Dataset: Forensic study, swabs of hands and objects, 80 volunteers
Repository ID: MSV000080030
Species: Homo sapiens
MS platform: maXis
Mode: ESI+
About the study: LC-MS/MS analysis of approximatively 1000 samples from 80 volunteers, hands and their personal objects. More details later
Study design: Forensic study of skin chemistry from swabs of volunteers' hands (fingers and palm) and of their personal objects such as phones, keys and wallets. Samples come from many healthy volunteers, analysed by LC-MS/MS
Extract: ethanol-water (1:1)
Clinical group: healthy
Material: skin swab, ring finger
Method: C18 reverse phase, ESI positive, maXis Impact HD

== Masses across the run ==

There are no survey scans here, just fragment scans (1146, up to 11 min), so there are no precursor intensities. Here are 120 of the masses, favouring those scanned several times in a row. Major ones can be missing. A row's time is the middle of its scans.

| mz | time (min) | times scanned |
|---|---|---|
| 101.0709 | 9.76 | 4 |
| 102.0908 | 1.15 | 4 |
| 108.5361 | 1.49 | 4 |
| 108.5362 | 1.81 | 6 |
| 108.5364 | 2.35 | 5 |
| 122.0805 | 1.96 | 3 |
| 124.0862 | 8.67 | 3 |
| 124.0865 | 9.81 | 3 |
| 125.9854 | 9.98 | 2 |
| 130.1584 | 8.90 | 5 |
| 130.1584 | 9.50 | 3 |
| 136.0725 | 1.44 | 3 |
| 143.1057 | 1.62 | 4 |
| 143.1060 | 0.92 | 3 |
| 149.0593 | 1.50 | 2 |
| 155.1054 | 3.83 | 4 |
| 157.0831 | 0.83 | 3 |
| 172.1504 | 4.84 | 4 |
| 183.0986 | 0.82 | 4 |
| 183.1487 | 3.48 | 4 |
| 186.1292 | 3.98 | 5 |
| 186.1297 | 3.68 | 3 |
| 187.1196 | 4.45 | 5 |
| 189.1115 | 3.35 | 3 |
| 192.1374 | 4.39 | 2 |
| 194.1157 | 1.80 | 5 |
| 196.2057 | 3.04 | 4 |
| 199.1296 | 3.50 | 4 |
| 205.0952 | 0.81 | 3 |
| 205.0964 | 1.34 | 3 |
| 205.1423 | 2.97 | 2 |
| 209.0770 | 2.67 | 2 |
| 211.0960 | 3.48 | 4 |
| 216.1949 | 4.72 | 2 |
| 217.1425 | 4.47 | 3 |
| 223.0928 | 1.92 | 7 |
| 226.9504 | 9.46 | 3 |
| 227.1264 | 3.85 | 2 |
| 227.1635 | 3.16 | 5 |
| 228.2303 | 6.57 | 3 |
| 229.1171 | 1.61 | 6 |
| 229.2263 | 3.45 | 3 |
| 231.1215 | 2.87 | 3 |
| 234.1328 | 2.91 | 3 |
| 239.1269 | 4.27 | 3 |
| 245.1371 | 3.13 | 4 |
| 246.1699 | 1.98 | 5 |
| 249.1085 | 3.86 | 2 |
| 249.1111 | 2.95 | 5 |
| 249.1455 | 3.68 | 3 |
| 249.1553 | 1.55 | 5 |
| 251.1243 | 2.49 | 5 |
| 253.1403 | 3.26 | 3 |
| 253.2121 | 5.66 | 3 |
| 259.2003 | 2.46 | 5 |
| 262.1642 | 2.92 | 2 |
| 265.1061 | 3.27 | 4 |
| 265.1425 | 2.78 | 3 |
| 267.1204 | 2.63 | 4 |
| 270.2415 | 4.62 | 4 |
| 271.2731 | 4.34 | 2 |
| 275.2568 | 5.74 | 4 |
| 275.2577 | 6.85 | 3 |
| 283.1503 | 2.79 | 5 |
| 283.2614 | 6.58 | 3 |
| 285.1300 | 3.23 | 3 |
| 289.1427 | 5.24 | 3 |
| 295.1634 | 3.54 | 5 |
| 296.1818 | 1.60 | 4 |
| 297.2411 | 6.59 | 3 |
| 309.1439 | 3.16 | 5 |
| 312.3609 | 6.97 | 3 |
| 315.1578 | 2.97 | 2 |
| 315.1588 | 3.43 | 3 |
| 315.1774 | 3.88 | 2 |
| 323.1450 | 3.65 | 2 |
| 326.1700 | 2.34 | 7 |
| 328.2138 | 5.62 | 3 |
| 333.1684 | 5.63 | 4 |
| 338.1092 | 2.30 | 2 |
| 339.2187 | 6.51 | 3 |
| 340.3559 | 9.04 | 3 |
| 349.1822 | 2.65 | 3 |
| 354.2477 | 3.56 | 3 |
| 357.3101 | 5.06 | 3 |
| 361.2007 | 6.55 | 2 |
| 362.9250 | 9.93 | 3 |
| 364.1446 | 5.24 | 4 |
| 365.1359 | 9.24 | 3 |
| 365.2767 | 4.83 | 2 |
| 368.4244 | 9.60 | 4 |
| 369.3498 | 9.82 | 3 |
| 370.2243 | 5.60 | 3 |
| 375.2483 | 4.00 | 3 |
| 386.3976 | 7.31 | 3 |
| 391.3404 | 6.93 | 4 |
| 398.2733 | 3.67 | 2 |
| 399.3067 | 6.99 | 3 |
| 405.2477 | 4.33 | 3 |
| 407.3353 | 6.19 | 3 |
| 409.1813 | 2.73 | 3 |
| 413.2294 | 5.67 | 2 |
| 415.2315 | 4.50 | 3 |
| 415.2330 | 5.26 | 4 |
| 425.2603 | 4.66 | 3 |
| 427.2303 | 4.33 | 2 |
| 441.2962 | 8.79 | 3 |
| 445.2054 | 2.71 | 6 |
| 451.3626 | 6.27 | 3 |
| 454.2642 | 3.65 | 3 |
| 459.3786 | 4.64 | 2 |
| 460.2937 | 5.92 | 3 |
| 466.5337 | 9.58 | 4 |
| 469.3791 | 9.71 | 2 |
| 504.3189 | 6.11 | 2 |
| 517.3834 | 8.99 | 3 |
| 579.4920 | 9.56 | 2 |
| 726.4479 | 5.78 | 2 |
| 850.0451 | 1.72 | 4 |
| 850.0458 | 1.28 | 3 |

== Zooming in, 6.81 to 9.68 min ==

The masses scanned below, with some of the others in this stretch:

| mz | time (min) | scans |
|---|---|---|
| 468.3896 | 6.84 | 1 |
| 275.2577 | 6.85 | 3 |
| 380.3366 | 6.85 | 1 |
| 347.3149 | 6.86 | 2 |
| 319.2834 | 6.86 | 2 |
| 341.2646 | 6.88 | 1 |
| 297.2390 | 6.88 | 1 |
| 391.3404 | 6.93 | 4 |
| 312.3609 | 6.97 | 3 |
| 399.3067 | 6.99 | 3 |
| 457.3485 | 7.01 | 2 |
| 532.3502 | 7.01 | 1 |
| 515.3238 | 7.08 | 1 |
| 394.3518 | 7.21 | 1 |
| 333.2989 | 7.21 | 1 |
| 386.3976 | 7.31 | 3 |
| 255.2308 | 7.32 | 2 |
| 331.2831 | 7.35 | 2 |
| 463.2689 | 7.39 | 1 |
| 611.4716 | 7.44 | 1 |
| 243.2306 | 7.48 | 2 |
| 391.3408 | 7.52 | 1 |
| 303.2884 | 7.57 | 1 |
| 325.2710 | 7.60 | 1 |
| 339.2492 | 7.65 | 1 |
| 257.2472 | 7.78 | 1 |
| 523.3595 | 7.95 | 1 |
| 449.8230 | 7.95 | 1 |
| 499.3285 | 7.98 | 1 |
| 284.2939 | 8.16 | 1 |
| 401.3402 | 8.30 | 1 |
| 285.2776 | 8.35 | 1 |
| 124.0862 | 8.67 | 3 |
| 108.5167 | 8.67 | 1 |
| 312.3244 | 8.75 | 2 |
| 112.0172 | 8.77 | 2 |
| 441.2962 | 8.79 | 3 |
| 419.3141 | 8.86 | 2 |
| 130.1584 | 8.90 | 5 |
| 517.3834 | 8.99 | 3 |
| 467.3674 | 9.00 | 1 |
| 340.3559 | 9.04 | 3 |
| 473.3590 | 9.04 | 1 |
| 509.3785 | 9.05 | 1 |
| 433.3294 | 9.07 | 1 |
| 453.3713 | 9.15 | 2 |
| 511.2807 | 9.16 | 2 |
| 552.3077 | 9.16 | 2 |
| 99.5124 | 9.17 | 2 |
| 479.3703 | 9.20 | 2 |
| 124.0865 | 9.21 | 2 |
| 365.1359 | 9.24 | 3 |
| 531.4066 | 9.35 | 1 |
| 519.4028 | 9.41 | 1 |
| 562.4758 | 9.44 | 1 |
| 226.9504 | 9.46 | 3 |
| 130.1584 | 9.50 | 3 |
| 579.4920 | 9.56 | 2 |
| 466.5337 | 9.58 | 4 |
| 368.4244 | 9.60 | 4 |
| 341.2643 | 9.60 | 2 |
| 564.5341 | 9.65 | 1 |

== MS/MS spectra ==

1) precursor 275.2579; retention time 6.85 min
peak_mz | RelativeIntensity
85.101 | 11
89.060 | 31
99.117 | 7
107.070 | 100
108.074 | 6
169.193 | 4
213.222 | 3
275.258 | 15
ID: [M+H]+ of C16H34O3; probably 2-(2-dodecoxyethoxy)ethanol, CCCCCCCCCCCCOCCOCCO or a near isomer. Likely class: Organooxygen compounds.
Peak formulas, by exact mass: 275.258 precursor; 107.070 C4H11O3+; 99.117 C7H15+; 85.101 C6H13+

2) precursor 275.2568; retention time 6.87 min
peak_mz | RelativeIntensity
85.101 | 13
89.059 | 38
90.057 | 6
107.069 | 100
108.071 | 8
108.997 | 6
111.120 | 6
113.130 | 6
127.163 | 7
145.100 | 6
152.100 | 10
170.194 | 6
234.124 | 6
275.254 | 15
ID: Ion C16H35O3+, likely [M+H]+ of C16H34O3; structure open. This scan alone may not settle the call.
Possible structures for C16H34O3 [M+H]+ (probability): 31% 2-(2-dodecoxyethoxy)ethanol, CCCCCCCCCCCCOCCOCCO; 69% none of these
Peak formulas, by exact mass: 107.069 C4H11O3+; 85.101 C6H13+

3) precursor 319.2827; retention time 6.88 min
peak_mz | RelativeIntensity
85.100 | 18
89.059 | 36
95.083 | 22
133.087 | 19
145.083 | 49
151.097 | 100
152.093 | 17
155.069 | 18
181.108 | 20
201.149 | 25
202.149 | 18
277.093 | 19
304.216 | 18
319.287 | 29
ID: Ion C18H39O4+, likely [M+H]+ of C18H38O4; structure open. Much of the strong signal is not assigned to this ion.

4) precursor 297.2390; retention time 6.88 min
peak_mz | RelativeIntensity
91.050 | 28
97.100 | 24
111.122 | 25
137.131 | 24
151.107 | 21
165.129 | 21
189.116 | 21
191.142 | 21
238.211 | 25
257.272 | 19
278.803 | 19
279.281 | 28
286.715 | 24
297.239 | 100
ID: Appears at about the same time as scan 1, and together they fit one molecule, C16H34O3, as [M+H]+ there and [M+Na]+ here. That would make the ion C16H34NaO3+.

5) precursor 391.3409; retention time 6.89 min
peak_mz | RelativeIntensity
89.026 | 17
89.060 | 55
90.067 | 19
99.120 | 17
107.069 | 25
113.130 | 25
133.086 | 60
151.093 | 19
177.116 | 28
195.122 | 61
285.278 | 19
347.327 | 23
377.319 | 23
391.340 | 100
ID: Ion C22H47O5+, likely [M+H]+ of C22H46O5; structure open.

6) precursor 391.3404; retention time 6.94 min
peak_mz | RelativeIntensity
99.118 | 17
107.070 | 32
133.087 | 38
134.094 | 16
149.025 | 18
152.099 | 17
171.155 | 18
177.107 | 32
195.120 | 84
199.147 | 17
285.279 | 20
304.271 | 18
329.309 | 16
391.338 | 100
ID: Ion C22H47O5+, likely [M+H]+ of C22H46O5; structure open. Much of the strong signal is not assigned to this ion.

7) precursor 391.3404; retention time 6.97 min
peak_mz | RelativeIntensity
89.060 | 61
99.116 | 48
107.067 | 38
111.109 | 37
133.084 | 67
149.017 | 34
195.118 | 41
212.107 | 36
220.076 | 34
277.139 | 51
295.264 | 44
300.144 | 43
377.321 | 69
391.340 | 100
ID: Tentative composition C22H47O5+. This scan alone may not settle the call. Much of the strong signal is not assigned to this ion.

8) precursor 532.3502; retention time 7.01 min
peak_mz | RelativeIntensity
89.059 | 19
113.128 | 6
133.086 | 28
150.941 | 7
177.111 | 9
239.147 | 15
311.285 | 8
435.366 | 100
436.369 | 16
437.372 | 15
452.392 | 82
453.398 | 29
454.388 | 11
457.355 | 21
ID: Ion C24H54NO9S+, likely [M+NH4]+ of C24H50O9S; structure open.

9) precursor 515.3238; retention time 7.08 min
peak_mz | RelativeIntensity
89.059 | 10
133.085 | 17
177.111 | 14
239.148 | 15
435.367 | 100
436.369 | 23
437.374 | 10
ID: Appears at about the same time as scan 8, and the two masses fit one molecule, C24H50O9S, as [M+NH4]+ there and [M+H]+ here. [M+H]+ of C24H50O9S; a weak lead is CCCCCCCCCCCCCCOCCOCCOCCOCCOCCOS(=O)(=O)O or something close to it. Likely class: Organic sulfuric acids and derivatives.
Peak formulas, by exact mass: 435.367 C24H51O6+ (SO3 lost); 239.148 C10H23O6+; 177.111 C8H17O4+; 133.085 C6H13O3+; 89.059 C4H9O2+

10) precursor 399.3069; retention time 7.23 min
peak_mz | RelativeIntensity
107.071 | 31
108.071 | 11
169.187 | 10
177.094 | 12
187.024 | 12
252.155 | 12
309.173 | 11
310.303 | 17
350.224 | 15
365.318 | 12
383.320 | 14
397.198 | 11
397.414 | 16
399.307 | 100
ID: Tentative composition C21H44NaO5+. Another ion of the same compound would help confirm this.

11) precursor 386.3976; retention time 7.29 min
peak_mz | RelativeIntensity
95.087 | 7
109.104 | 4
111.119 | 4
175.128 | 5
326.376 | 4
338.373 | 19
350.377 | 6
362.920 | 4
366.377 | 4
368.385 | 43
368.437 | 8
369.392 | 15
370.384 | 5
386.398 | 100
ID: The ion is C24H52NO2+.

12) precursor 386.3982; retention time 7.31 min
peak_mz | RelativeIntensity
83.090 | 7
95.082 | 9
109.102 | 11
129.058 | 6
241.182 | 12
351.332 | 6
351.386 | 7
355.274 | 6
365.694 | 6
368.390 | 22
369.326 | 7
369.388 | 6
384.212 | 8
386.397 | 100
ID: Tentative composition C24H52NO2+.

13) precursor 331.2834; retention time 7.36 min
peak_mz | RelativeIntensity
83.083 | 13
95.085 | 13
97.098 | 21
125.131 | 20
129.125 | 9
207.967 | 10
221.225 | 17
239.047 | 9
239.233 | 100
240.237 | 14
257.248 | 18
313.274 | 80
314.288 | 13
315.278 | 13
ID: The ion is C19H39O4+. Much of the strong signal is not assigned to this ion.

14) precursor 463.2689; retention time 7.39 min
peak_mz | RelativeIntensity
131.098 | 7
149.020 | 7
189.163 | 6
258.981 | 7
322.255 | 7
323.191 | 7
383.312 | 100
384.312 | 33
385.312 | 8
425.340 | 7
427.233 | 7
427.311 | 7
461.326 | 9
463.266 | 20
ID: Tentative composition C21H44NaO7S+. Another ion of the same compound would help confirm this.
Peak formulas, by exact mass: 463.266 precursor; 383.312 C21H44NaO4+ (SO3 lost); 189.163 C14H21+

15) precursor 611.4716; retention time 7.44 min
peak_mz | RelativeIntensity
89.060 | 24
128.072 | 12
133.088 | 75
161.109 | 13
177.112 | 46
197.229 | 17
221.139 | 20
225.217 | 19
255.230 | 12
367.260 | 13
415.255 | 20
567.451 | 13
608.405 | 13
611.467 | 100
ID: Tentative composition C32H67O10+. This spectrum alone may not be enough to confirm it.

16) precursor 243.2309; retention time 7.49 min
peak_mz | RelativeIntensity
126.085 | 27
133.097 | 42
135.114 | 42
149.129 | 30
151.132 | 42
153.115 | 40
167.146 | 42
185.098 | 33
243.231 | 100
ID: Tentative composition C15H31O2+. Much of the strong signal is not assigned to this ion.

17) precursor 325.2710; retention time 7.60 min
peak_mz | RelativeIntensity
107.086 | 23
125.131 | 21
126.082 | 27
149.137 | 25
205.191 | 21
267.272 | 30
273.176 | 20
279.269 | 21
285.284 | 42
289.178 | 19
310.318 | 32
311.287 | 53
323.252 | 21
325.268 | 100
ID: Low-mass fragments fit 125.131 C9H17+, 107.086 C8H11+. No formula scored well. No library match.

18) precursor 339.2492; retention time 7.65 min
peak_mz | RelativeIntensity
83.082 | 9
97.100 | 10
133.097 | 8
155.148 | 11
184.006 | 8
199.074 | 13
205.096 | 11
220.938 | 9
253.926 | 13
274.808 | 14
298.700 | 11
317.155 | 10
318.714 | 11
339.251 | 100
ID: Tentative composition C18H36NaO4+. This spectrum alone may not be enough to confirm it.

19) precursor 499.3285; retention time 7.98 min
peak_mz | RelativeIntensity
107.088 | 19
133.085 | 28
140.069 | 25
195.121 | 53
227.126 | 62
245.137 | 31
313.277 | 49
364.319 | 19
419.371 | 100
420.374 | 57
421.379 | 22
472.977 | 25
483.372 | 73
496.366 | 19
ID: Mass differences fit SO3 to 419.371. No formula scored well. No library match.

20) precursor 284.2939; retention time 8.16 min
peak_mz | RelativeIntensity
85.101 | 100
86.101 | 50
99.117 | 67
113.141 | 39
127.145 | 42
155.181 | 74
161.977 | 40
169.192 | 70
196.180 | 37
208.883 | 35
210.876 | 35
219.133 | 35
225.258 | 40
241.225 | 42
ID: Low-mass fragments fit 99.117 C7H15+, 85.101 C6H13+. No formula scored well. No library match.

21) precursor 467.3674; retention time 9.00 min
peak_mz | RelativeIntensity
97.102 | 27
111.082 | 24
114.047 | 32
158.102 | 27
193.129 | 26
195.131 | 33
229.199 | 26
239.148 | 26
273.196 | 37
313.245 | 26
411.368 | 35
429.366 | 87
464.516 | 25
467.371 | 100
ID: Low-mass fragments fit 97.102 C7H13+. No formula scored well. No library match.

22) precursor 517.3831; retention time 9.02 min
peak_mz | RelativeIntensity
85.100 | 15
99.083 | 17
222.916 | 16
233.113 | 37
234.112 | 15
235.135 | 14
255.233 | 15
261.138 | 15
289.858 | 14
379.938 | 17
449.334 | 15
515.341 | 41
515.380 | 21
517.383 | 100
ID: Low-mass fragments fit 85.100 C6H13+. No formula scored well. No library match.

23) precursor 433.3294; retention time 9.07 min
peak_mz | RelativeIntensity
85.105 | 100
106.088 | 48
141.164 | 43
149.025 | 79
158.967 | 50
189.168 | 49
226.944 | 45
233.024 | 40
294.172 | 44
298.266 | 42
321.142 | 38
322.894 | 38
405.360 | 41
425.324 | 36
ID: Tentative composition C27H45O4+. Much of the strong signal is not assigned to this ion.

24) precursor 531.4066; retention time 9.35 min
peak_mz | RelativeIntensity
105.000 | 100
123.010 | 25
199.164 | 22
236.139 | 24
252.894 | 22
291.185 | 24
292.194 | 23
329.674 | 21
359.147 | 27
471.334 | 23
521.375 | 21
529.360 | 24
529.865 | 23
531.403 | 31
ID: Tentative composition C30H59O5S+. Much of the strong signal is not assigned to this ion.

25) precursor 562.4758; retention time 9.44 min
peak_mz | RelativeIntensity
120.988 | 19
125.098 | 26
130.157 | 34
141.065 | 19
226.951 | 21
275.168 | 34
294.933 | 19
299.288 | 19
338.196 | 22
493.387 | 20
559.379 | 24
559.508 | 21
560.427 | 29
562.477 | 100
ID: Tentative composition C33H65NNaO4+. Another ion of the same compound would help confirm this. Much of the strong signal is not assigned to this ion.

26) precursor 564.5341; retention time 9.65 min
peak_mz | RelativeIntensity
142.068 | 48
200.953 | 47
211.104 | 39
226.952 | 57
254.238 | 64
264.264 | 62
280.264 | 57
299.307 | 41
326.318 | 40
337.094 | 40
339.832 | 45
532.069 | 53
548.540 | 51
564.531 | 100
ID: Tentative composition C36H70NO3+. This scan alone may not settle the call. Much of the strong signal is not assigned to this ion.

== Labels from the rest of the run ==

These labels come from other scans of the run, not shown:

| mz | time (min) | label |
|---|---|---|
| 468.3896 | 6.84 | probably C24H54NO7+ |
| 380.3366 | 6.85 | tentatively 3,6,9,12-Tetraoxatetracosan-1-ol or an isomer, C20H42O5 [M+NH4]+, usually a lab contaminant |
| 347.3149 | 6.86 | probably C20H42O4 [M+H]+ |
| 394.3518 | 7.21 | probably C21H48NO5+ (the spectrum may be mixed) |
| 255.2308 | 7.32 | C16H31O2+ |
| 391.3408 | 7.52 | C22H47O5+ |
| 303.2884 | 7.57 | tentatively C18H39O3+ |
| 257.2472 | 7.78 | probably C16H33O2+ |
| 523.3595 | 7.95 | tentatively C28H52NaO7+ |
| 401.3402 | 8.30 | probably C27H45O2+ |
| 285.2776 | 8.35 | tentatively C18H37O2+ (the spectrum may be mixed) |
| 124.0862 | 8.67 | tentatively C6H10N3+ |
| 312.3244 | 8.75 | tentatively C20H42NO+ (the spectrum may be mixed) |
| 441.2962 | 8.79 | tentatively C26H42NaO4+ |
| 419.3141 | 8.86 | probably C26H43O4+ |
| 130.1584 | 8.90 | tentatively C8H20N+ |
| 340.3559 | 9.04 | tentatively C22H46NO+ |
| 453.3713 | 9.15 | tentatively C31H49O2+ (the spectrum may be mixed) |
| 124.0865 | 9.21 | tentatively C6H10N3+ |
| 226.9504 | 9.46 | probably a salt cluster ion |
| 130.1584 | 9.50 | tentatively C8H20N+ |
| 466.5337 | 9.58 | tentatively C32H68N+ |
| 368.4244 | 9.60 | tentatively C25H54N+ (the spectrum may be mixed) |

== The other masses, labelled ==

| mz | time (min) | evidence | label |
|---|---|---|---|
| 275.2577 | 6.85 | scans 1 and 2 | likely 2-(2-dodecoxyethoxy)ethanol or an isomer, C16H34O3 [M+H]+, usually a lab contaminant |
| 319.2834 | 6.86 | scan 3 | probably C18H38O4 [M+H]+ (the spectrum may be mixed) |
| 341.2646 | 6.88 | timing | probably [M+Na]+ of the molecule that gives 319.2834 (C18H38O4) |
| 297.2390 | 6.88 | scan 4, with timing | probably [M+Na]+ of the molecule that gives 275.2577 (likely 2-(2-dodecoxyethoxy)ethanol or an isomer), usually a lab contaminant |
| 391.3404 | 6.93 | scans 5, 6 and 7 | probably C22H46O5 [M+H]+ |
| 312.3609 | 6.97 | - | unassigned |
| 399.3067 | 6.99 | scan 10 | tentatively C21H44NaO5+ |
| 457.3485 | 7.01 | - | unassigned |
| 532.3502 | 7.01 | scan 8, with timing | probably [M+NH4]+ of the molecule that gives 515.3238 (tentatively CCCCCCCCCCCCCCOCCOCCOCCOCCOCCOS(=O)(=O)O or an isomer), usually a lab contaminant |
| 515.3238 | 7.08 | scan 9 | tentatively CCCCCCCCCCCCCCOCCOCCOCCOCCOCCOS(=O)(=O)O or an isomer, C24H50O9S [M+H]+, usually a lab contaminant |
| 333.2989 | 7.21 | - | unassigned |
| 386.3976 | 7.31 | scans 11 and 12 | probably C24H52NO2+ |
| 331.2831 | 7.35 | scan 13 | probably C19H39O4+ (the spectrum may be mixed) |
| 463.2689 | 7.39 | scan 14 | tentatively C21H44NaO7S+ |
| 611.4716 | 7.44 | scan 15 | tentatively C32H67O10+ |
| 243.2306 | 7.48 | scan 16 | tentatively C15H31O2+ (the spectrum may be mixed) |
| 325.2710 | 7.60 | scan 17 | unassigned |
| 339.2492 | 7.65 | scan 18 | tentatively C18H36NaO4+ |
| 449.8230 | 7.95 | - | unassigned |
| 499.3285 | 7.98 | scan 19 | unassigned |
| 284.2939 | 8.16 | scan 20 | unassigned |
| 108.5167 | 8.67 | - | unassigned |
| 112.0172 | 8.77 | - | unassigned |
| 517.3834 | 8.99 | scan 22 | unassigned |
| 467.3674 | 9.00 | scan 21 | unassigned |
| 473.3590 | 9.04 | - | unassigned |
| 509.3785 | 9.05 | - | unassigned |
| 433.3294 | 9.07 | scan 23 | tentatively C27H45O4+ (the spectrum may be mixed) |
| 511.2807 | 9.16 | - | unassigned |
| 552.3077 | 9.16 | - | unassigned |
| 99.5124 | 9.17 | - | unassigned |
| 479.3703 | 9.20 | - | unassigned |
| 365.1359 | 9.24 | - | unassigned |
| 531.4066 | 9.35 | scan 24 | tentatively C30H59O5S+ (the spectrum may be mixed) |
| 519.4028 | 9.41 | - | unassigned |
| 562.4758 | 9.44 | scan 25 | tentatively C33H65NNaO4+ (the spectrum may be mixed) |
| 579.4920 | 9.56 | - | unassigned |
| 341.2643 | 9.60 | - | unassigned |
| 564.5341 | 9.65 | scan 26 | tentatively C36H70NO3+ (the spectrum may be mixed) |

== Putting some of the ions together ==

- At 6.85 min, 2 masses probably come from one molecule, likely 2-(2-dodecoxyethoxy)ethanol or an isomer (C16H34O3), usually a lab contaminant: 275.2577 [M+H]+ and 297.2390 [M+Na]+.
- At 6.86 min, 2 masses probably come from one molecule, C18H38O4: 319.2834 [M+H]+ and 341.2646 [M+Na]+.
- At 7.08 min, 2 masses probably come from one molecule, tentatively CCCCCCCCCCCCCCOCCOCCOCCOCCOCCOS(=O)(=O)O or an isomer (C24H50O9S), usually a lab contaminant: 515.3238 [M+H]+ and 532.3502 [M+NH4]+.